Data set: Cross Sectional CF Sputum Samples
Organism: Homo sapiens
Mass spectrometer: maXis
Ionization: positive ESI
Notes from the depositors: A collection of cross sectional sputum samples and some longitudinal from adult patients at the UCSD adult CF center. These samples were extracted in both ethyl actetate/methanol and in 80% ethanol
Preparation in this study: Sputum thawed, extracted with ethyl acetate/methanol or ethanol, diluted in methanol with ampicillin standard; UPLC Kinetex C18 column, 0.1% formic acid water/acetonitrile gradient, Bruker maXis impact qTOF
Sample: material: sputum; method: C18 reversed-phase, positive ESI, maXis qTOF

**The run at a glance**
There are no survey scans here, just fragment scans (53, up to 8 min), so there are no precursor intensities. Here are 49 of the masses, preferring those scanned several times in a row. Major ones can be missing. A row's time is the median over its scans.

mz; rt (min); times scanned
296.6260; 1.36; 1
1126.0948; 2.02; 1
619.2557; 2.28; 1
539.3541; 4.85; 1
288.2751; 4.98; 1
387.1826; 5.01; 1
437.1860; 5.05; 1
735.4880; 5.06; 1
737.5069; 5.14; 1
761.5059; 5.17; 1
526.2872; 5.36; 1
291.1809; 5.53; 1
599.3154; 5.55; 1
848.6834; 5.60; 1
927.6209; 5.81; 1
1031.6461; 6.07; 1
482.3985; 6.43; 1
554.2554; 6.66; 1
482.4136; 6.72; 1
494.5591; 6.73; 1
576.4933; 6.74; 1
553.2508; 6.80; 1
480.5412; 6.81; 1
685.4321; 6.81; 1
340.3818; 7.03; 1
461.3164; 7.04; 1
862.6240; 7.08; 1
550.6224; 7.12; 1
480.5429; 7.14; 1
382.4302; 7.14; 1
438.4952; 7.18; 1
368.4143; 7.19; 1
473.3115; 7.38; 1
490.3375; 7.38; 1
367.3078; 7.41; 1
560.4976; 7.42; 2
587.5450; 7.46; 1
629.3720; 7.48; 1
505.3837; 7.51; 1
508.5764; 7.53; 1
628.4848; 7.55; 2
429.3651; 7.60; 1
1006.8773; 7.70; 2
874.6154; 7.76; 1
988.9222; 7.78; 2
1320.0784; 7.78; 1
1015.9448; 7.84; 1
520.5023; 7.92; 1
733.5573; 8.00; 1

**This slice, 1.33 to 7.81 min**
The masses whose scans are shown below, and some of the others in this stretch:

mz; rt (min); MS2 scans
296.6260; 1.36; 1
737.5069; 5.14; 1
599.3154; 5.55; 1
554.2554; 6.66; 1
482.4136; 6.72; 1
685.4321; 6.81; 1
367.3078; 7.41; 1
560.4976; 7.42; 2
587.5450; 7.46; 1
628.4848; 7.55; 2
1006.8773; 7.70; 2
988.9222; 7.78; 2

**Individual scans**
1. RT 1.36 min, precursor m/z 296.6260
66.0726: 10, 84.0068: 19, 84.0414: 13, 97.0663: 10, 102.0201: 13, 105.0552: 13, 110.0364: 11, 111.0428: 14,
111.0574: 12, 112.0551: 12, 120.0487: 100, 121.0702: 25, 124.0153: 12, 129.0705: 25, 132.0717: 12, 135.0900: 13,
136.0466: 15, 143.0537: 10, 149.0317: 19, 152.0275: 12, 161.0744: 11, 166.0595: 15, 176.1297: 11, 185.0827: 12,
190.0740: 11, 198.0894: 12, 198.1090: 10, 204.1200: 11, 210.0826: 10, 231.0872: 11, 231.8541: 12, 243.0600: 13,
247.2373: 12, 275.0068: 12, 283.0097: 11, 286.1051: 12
No confident match or formula.

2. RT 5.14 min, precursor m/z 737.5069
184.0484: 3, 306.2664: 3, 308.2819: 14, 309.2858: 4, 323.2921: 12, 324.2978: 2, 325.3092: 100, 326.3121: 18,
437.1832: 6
A weak lead: PS 31:1, C37H70NO10P, [M+NH4]+. (p = 0.53).
Peak formulas, by exact mass: 325.3092 C21H41O2+; 323.2921 C21H39O2+

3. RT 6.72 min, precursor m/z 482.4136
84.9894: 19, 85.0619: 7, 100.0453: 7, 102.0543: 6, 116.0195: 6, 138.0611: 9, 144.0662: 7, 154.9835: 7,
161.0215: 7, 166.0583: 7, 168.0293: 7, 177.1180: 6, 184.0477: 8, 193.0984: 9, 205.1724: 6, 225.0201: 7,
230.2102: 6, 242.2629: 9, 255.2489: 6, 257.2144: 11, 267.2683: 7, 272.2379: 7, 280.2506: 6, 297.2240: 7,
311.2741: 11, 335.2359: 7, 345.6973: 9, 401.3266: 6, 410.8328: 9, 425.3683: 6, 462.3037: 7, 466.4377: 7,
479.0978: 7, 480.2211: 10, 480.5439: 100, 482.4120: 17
Fragments with one fitting formula: 144.0662 C6H10NO3+, 102.0543 C4H8NO2+.

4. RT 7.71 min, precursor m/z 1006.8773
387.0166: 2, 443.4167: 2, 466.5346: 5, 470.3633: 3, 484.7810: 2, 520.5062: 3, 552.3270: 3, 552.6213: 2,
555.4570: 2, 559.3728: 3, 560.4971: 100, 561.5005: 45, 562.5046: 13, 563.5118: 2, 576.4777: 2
Best ion formula, uncertain: C65H116NO6+.
Peak formulas, by exact mass: 466.5346 C32H68N+

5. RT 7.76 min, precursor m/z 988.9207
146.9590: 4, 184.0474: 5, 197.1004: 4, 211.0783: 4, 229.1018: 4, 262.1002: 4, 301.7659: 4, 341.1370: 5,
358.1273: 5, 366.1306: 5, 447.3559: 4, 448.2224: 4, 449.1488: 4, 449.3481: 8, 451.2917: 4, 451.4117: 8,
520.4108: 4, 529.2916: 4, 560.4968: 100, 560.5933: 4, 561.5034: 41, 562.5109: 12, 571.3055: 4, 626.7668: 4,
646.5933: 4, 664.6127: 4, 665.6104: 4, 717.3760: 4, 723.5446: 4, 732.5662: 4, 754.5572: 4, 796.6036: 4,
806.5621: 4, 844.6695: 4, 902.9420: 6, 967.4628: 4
Best ion formula, uncertain: C63H122NO6+.
Peak formulas, by exact mass: 665.6104 C42H81O5+; 451.4117 C29H55O3+

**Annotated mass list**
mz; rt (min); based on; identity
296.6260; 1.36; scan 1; unknown
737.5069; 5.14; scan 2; tentatively PS 31:1, C37H70NO10P [M+NH4]+
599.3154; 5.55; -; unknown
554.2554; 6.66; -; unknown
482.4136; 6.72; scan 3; unknown
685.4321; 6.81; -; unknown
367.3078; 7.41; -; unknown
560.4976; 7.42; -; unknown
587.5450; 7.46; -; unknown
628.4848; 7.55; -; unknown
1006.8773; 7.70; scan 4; tentatively C65H116NO6+
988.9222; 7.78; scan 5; tentatively C63H122NO6+